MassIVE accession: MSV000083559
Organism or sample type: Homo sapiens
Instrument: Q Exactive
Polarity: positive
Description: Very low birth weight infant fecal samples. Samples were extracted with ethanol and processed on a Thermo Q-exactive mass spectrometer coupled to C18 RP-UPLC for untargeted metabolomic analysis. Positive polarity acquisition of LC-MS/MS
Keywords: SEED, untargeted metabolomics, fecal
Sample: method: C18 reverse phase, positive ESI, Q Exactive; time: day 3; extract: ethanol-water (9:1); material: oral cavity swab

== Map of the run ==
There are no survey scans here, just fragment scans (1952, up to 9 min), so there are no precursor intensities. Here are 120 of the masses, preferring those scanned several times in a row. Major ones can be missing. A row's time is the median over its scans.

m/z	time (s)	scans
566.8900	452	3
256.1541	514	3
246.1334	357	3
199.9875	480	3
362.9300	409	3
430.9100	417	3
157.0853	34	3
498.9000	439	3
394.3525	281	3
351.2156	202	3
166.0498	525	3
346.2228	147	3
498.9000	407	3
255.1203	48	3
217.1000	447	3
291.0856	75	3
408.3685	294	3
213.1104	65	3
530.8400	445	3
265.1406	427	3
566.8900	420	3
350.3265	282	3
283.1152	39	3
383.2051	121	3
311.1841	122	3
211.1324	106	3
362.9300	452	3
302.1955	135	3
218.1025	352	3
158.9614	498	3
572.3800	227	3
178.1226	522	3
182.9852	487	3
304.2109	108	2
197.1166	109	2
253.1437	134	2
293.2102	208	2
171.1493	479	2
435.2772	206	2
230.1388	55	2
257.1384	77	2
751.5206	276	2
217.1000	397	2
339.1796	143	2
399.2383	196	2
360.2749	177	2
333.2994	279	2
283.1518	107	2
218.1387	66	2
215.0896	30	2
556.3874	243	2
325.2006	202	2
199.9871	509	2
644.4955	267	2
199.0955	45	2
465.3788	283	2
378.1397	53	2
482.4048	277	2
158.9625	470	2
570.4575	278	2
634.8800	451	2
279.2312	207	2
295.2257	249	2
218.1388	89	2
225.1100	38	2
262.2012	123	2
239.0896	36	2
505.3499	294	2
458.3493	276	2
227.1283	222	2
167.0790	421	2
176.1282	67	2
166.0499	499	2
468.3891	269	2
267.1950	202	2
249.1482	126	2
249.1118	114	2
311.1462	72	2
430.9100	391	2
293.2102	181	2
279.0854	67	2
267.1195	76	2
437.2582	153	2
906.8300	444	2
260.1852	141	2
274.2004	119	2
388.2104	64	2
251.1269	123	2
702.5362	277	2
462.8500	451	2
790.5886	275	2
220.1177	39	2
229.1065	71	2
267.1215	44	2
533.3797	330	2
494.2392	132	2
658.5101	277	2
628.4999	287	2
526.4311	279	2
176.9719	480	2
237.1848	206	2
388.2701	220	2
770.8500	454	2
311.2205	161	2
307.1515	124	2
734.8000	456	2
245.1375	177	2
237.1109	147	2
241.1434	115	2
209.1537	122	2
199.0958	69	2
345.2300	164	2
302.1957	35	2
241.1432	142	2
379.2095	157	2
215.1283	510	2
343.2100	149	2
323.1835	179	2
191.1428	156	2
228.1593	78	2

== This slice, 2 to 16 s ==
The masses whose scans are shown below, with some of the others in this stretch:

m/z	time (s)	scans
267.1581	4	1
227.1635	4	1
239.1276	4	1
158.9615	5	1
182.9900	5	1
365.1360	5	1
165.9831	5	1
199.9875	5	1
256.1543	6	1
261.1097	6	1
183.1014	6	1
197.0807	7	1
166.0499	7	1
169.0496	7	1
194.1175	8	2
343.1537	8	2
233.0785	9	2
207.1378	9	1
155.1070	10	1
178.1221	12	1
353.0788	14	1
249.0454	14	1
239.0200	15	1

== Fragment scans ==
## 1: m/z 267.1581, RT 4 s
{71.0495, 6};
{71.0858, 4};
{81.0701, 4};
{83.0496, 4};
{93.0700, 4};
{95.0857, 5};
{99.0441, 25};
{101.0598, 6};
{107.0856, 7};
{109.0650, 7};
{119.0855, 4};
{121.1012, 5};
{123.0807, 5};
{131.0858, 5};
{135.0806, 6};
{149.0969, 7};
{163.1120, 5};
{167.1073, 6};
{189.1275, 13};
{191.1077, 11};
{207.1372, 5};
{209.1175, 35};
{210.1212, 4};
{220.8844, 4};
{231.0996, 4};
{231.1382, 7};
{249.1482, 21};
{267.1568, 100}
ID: Composition C15H23O4+; not identified further.
Peak assignments: 267.1568 precursor; 249.1482 C15H21O3+ (H2O lost); 231.1382 C15H19O2+ (2 H2O lost); 209.1175 C12H17O3+ (C3H6O lost); 207.1372 C13H19O2+ (C2H4O2 lost); 191.1077 C12H15O2+ (C3H8O2 lost); 189.1275 C13H17O+ (C2H6O3 lost); 167.1073 C10H15O2+ (C5H8O2 lost); 163.1120 C11H15O+ (C4H8O3 lost); 131.0858 C10H11+ (C5H12O4 lost); 119.0855 C9H11+ (C6H12O4 lost); 109.0650 C7H9O+ (C8H14O3 lost); 107.0856 C8H11+ (C7H12O4 lost); 101.0598 C5H9O2+ (C10H14O2 lost); 99.0441 C5H7O2+ (C10H16O2 lost); 95.0857 C7H11+ (C8H12O4 lost); 93.0700 C7H9+ (C8H14O4 lost); 83.0496 C5H7O+ (C10H16O3 lost); 81.0701 C6H9+ (C9H14O4 lost); 71.0858 C5H11+ (C10H12O4 lost); 71.0495 C4H7O+ (C11H16O3 lost)

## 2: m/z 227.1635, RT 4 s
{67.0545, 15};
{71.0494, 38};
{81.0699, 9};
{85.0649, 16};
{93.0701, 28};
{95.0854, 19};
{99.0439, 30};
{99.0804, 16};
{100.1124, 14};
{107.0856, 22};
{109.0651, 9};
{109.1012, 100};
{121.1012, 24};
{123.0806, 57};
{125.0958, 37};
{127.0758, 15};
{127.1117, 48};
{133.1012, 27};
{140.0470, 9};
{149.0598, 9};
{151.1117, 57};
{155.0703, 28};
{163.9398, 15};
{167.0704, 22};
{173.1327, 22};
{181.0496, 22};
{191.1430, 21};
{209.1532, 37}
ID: Composition C13H23O3+; not identified further.
Peak assignments: 209.1532 C13H21O2+ (H2O lost); 191.1430 C13H19O+ (2 H2O lost); 173.1327 C13H17+ (3 H2O lost); 155.0703 C8H11O3+ (C5H12 lost); 151.1117 C10H15O+ (C3H8O2 lost); 127.1117 C8H15O+ (C5H8O2 lost); 127.0758 C7H11O2+ (C6H12O lost); 109.1012 C8H13+ (C5H10O3 lost); 109.0651 C7H9O+ (C6H14O2 lost); 107.0856 C8H11+ (C5H12O3 lost); 99.0804 C6H11O+ (C7H12O2 lost); 99.0439 C5H7O2+ (C8H16O lost); 95.0854 C7H11+ (C6H12O3 lost); 93.0701 C7H9+ (C6H14O3 lost); 85.0649 C5H9O+ (C8H14O2 lost); 81.0699 C6H9+ (C7H14O3 lost); 71.0494 C4H7O+ (C9H16O2 lost); 67.0545 C5H7+ (C8H16O3 lost)

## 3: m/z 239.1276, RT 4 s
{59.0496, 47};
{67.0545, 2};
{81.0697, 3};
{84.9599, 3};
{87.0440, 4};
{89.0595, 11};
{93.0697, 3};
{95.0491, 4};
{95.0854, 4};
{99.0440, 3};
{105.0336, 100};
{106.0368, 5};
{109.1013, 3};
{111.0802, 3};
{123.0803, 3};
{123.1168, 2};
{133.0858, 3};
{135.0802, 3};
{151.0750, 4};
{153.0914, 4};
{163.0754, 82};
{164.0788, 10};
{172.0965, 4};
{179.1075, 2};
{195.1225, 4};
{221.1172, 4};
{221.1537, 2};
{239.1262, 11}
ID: C13H19O4+; most likely C13H18O4 as [M+H]+. No structure assigned. Likely class: Benzene and substituted derivatives.
Peak assignments: 239.1262 precursor; 221.1172 C13H17O3+ (H2O lost); 163.0754 C10H11O2+ (C3H8O2 lost); 105.0336 C7H5O+ (C6H14O3 lost); 95.0491 C6H7O+ (C7H12O3 lost); 89.0595 C4H9O2+ (C9H10O2 lost); 87.0440 C4H7O2+ (C9H12O2 lost); 59.0496 C3H7O+ (C10H12O3 lost)
Structure candidates for C13H18O4 [M+H]+, most likely first: 1-(2-hydroxypropoxy)propan-2-yl benzoate, CC(O)COCC(C)OC(=O)c1ccccc1 (0.10); not listed (0.90)

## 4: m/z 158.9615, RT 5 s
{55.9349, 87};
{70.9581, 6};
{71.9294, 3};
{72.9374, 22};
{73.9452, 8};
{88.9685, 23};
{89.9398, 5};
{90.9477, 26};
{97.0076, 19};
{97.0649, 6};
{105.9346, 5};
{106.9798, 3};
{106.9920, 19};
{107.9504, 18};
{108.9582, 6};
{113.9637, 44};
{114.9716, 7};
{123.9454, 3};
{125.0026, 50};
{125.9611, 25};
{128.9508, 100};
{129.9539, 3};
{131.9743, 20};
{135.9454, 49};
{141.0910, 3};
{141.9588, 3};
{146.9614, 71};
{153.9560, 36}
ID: Likely salt cluster ion.

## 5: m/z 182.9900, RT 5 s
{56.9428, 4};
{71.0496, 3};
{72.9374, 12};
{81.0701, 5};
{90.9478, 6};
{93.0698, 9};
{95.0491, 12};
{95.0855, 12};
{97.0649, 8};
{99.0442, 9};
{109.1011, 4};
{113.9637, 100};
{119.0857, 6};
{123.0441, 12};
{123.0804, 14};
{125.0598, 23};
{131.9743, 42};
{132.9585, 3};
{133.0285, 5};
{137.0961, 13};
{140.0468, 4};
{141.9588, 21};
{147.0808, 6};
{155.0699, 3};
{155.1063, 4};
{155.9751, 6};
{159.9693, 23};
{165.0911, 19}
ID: Likely inorganic or metal-containing ion. A better scan would help confirm this.

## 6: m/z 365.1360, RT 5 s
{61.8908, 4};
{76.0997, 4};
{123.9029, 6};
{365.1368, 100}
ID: Composition C20H22NaO5+; not identified further. Another ion of the same compound would help confirm this.

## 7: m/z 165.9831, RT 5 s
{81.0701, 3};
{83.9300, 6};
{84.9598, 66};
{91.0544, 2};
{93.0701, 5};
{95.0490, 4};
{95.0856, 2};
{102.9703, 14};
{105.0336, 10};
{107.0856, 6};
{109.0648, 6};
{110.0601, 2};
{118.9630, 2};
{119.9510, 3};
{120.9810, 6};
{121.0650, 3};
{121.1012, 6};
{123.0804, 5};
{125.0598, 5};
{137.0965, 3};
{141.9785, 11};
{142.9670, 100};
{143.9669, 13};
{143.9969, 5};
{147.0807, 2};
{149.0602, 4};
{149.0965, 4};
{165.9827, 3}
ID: Likely inorganic or metal-containing ion. A better scan would help confirm this.

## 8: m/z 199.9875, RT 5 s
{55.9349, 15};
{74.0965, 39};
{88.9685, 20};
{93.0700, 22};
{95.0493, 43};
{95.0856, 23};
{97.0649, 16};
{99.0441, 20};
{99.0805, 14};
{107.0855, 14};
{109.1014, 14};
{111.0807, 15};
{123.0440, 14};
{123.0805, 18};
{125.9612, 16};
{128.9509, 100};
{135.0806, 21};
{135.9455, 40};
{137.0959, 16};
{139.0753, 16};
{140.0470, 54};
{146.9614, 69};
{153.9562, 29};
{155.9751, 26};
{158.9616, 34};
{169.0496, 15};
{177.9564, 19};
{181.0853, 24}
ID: Likely iron adduct ion: FeC5H8N2O3+.

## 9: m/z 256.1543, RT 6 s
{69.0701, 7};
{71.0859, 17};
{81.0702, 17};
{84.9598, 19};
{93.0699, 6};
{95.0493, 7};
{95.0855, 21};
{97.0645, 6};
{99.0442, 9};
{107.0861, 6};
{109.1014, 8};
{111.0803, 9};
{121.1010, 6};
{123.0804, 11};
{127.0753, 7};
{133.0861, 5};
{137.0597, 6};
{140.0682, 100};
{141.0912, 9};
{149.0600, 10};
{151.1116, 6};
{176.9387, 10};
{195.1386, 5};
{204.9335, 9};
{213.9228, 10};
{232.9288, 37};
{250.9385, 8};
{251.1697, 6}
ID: Composition C13H22NO4+; not identified further. Another ion of the same compound would help confirm this. Some main peaks are unassigned, so the spectrum may be mixed.

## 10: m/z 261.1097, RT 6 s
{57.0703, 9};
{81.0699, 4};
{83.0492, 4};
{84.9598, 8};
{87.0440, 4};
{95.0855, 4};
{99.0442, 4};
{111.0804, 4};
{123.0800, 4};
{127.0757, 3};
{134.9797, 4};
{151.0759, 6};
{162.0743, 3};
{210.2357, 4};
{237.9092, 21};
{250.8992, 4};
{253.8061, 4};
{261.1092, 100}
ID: C13H18NaO4+; most likely C13H18O4 as [M+Na]+. No structure assigned. Likely class: Benzene and substituted derivatives. Another ion of the same compound would help confirm this.
Peak assignments: 261.1092 precursor; 151.0759 C9H11O2+ (C4H7NaO2 lost); 127.0757 C7H11O2+ (C6H7NaO2 lost); 111.0804 C7H11O+ (C6H7NaO3 lost); 99.0442 C5H7O2+ (C8H11NaO2 lost); 95.0855 C7H11+ (C6H7NaO4 lost); 87.0440 C4H7O2+ (C9H11NaO2 lost); 83.0492 C5H7O+ (C8H11NaO3 lost); 81.0699 C6H9+ (C7H9NaO4 lost); 57.0703 C4H9+

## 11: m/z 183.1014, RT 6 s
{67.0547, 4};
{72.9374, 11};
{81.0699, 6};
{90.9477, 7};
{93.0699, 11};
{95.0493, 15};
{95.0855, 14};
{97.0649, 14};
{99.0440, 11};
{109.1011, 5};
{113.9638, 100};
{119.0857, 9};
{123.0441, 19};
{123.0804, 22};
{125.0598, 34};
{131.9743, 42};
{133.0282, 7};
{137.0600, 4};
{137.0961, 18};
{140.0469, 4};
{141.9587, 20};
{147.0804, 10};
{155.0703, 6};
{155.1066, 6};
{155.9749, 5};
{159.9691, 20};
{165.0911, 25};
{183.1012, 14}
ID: C10H15O3+; most likely C10H14O3 as [M+H]+. No structure assigned.

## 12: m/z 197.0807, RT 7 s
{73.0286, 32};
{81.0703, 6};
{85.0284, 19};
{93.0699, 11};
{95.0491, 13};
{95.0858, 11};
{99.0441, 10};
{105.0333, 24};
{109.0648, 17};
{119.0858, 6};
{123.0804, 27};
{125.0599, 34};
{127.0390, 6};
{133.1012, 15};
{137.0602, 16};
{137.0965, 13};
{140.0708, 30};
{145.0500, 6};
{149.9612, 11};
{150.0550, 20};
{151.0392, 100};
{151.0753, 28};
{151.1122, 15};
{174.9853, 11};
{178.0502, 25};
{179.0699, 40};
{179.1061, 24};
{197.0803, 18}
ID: C10H13O4+; most likely C10H12O4 as [M+H]+. No structure assigned.
Peak assignments: 197.0803 precursor; 179.0699 C10H11O3+ (H2O lost); 151.0753 C9H11O2+ (CH2O2 lost); 151.0392 C8H7O3+ (C2H6O lost); 145.0500 C6H9O4+ (C4H4 lost); 137.0602 C8H9O2+ (C2H4O2 lost); 127.0390 C6H7O3+ (C4H6O lost); 125.0599 C7H9O2+ (C3H4O2 lost); 119.0858 C9H11+ (CH2O4 lost); 109.0648 C7H9O+ (C3H4O3 lost); 105.0333 C7H5O+ (C3H8O3 lost); 99.0441 C5H7O2+ (C5H6O2 lost); 95.0858 C7H11+ (C3H2O4 lost); 95.0491 C6H7O+ (C4H6O3 lost); 93.0699 C7H9+ (C3H4O4 lost); 85.0284 C4H5O2+ (C6H8O2 lost); 81.0703 C6H9+ (C4H4O4 lost); 73.0286 C3H5O2+ (C7H8O2 lost)

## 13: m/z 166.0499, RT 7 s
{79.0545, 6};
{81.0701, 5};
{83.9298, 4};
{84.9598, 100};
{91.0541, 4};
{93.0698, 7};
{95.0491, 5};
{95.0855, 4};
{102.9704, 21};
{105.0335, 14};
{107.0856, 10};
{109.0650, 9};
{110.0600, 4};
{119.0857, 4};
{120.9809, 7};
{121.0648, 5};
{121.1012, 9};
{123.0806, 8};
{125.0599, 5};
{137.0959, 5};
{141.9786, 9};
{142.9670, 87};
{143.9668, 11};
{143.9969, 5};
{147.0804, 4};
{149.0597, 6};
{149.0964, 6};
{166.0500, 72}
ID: Ion formula probably C8H8NO3+. A better scan would help confirm this. Some main peaks are unassigned, so the spectrum may be mixed.

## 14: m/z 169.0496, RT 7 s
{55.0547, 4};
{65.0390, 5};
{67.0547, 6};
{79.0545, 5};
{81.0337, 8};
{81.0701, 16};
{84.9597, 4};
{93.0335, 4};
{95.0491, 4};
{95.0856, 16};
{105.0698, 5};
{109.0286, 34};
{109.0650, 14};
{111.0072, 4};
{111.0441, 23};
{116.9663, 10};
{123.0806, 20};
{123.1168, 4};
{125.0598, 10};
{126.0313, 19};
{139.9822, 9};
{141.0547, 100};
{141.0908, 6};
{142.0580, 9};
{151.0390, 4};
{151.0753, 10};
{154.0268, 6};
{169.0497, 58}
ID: C8H9O4+; most likely C8H8O4 as [M+H]+. No structure assigned.
Peak assignments: 169.0497 precursor; 141.0547 C7H9O3+ (CO lost); 125.0598 C7H9O2+ (CO2 lost); 111.0441 C6H7O2+ (C2H2O2 lost); 109.0286 C6H5O2+ (C2H4O2 lost); 95.0491 C6H7O+ (C2H2O3 lost); 81.0701 C6H9+ (C2O4 lost); 81.0337 C5H5O+ (C3H4O3 lost); 79.0545 C6H7+ (C2H2O4 lost); 67.0547 C5H7+ (C3H2O4 lost); 65.0390 C5H5+ (C3H4O4 lost)
Structure candidates for C8H8O4 [M+H]+, most likely first: 2,6-Dimethoxyquinone, COC1=CC(=O)C=C(OC)C1=O (0.17); 2,5-Dimethoxy-1,4-benzoquinone, COC1=CC(=O)C(OC)=CC1=O (0.10); 4,5-dimethoxycyclohexa-3,5-diene-1,2-dione, COC1=CC(=O)C(=O)C=C1OC (0.04); 3,5-dimethoxycyclohexa-3,5-diene-1,2-dione, COC1=CC(=O)C(=O)C(OC)=C1 (0.04); 2,3-Dimethoxy-1,4-benzoquinone, COC1=C(OC)C(=O)C=CC1=O (0.03); not listed (0.62)

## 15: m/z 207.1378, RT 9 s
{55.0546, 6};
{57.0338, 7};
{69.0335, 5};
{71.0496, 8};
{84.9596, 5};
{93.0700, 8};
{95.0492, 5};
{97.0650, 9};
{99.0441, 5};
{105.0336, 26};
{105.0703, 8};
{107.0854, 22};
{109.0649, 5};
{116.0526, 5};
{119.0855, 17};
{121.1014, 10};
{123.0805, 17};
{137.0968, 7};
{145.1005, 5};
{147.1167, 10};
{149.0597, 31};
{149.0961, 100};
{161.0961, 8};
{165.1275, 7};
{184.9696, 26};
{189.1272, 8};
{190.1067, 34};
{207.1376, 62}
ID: C13H19O2+; most likely C13H18O2 as [M+H]+. No structure assigned.
Peak assignments: 207.1376 precursor; 189.1272 C13H17O+ (H2O lost); 165.1275 C11H17O+ (C2H2O lost); 161.0961 C11H13O+ (C2H6O lost); 149.0597 C9H9O2+ (C4H10 lost); 147.1167 C11H15+ (C2H4O2 lost); 145.1005 C11H13+ (C2H6O2 lost); 137.0968 C9H13O+ (C4H6O lost); 119.0855 C9H11+ (C4H8O2 lost); 109.0649 C7H9O+ (C6H10O lost); 107.0854 C8H11+ (C5H8O2 lost); 105.0703 C8H9+ (C5H10O2 lost); 105.0336 C7H5O+ (C6H14O lost); 99.0441 C5H7O2+ (C8H12 lost); 97.0650 C6H9O+ (C7H10O lost); 95.0492 C6H7O+ (C7H12O lost); 93.0700 C7H9+ (C6H10O2 lost); 71.0496 C4H7O+ (C9H12O lost); 69.0335 C4H5O+ (C9H14O lost); 57.0338 C3H5O+ (C10H14O lost); 55.0546 C4H7+ (C9H12O2 lost)

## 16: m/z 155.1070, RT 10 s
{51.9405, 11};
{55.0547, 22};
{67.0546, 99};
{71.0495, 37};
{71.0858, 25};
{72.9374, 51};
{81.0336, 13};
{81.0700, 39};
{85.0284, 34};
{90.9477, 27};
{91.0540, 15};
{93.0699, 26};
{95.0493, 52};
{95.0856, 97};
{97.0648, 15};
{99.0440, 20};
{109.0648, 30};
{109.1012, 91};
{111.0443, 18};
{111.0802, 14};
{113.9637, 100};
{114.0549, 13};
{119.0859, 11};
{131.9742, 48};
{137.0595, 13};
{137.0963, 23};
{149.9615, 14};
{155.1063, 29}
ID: Composition C9H15O2+; not identified further.
Peak assignments: 155.1063 precursor; 137.0963 C9H13O+ (H2O lost); 119.0859 C9H11+ (2 H2O lost); 111.0802 C7H11O+ (C2H4O lost); 111.0443 C6H7O2+ (C3H8 lost); 109.1012 C8H13+ (CH2O2 lost); 109.0648 C7H9O+ (C2H6O lost); 99.0440 C5H7O2+ (C4H8 lost); 97.0648 C6H9O+ (C3H6O lost); 95.0856 C7H11+ (C2H4O2 lost); 95.0493 C6H7O+ (C3H8O lost); 93.0699 C7H9+ (C2H6O2 lost); 91.0540 C7H7+; 85.0284 C4H5O2+ (C5H10 lost); 81.0700 C6H9+ (C3H6O2 lost); 81.0336 C5H5O+ (C4H10O lost); 71.0858 C5H11+ (C4H4O2 lost); 71.0495 C4H7O+ (C5H8O lost); 67.0546 C5H7+ (C4H8O2 lost); 55.0547 C4H7+ (C5H8O2 lost)
Structure candidates, most likely first: 5-pentyl-3H-furan-2-one, CCCCCC1=CCC(=O)O1 as [M+H]+ (0.05); 4-oxononanoic acid, CCCCCC(=O)CCC(=O)O as [M+H-H2O]+ (0.05); not listed (0.90)

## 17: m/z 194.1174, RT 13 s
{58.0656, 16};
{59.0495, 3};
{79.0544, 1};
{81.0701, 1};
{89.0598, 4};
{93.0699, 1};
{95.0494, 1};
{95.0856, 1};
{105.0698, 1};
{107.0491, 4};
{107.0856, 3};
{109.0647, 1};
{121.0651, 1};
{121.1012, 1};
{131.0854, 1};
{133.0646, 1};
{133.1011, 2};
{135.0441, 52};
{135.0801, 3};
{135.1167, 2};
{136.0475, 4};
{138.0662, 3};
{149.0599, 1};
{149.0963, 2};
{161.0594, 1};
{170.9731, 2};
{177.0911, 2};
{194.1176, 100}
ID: Composition C11H16NO2+; not identified further.
Peak assignments: 194.1176 precursor; 135.0441 C8H7O2+ (C3H9N lost); 107.0856 C8H11+ (C3H5NO2 lost); 107.0491 C7H7O+ (C4H9NO lost); 59.0495 C3H7O+ (C8H9NO lost); 58.0656 C3H8N+ (C8H8O2 lost)

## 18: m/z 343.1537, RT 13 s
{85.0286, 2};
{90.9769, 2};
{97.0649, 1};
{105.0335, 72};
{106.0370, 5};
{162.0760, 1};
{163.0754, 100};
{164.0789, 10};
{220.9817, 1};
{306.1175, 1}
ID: [M+H]+ of C20H22O5; best candidate, uncertain: Di(propylene glycol) dibenzoate, CC(COCC(C)OC(=O)c1ccccc1)OC(=O)c1ccccc1. Likely class: Benzene and substituted derivatives.
Peak assignments: 163.0754 C10H11O2+ (C10H12O3 lost); 105.0335 C7H5O+
Structure candidates for C20H22O5 [M+H]+, most likely first: Di(propylene glycol) dibenzoate, CC(COCC(C)OC(=O)c1ccccc1)OC(=O)c1ccccc1 (0.61); 2-(2-benzoyloxypropoxy)propyl benzoate, CC(COC(=O)c1ccccc1)OCC(C)OC(=O)c1ccccc1 (0.11); 3-(3-benzoyloxypropoxy)propyl benzoate, O=C(OCCCOCCCOC(=O)c1ccccc1)c1ccccc1 (0.10); 2-(1-benzoyloxypropan-2-yloxy)propyl benzoate, CC(COC(=O)c1ccccc1)OC(C)COC(=O)c1ccccc1 (0.09); not listed (0.09)

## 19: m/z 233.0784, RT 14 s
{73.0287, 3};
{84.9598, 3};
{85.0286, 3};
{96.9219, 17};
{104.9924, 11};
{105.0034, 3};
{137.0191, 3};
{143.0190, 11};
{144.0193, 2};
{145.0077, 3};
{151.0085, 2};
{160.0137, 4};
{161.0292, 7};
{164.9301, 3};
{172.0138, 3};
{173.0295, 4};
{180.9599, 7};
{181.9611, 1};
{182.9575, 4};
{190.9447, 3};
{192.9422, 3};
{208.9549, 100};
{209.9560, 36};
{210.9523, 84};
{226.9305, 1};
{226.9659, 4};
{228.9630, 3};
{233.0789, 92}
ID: Composition C11H14NaO4+; not identified further. Another ion of the same compound would help confirm this. Some main peaks are unassigned, so the spectrum may be mixed.

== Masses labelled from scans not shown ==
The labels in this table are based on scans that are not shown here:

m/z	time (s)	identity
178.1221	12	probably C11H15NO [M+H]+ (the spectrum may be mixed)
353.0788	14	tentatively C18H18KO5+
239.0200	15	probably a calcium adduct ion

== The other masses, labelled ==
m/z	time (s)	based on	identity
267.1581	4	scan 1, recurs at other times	C15H23O4+ (perhaps background, or a peak's tail)
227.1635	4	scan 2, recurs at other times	C13H23O3+ (perhaps background, or a peak's tail)
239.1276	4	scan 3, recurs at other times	probably C13H18O4 [M+H]+ (perhaps background, or a peak's tail)
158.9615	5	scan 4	probably a salt cluster ion
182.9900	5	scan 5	probably an inorganic or metal-containing ion
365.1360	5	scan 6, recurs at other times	probably C20H22NaO5+ (perhaps background, or a peak's tail)
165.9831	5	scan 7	probably an inorganic or metal-containing ion
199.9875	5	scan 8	probably an iron adduct ion
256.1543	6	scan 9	probably C13H22NO4+ (the spectrum may be mixed)
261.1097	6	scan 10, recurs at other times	probably C13H18O4 [M+Na]+ (perhaps background, or a peak's tail)
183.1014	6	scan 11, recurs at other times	probably C10H14O3 [M+H]+ (perhaps background, or a peak's tail)
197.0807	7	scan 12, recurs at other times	probably C10H12O4 [M+H]+ (perhaps background, or a peak's tail)
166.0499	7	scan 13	tentatively C8H8NO3+ (the spectrum may be mixed)
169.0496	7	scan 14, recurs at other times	probably C8H8O4 [M+H]+ (perhaps background, or a peak's tail)
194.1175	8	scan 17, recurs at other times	C11H16NO2+ (perhaps background, or a peak's tail)
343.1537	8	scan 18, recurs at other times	tentatively Di(propylene glycol) dibenzoate, C20H22O5 [M+H]+, usually a lab contaminant (perhaps background, or a peak's tail)
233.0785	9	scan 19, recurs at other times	probably C11H14NaO4+ (the spectrum may be mixed) (perhaps background, or a peak's tail)
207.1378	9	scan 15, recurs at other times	probably C13H18O2 [M+H]+ (perhaps background, or a peak's tail)
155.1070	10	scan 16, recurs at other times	C9H15O2+ (perhaps background, or a peak's tail)
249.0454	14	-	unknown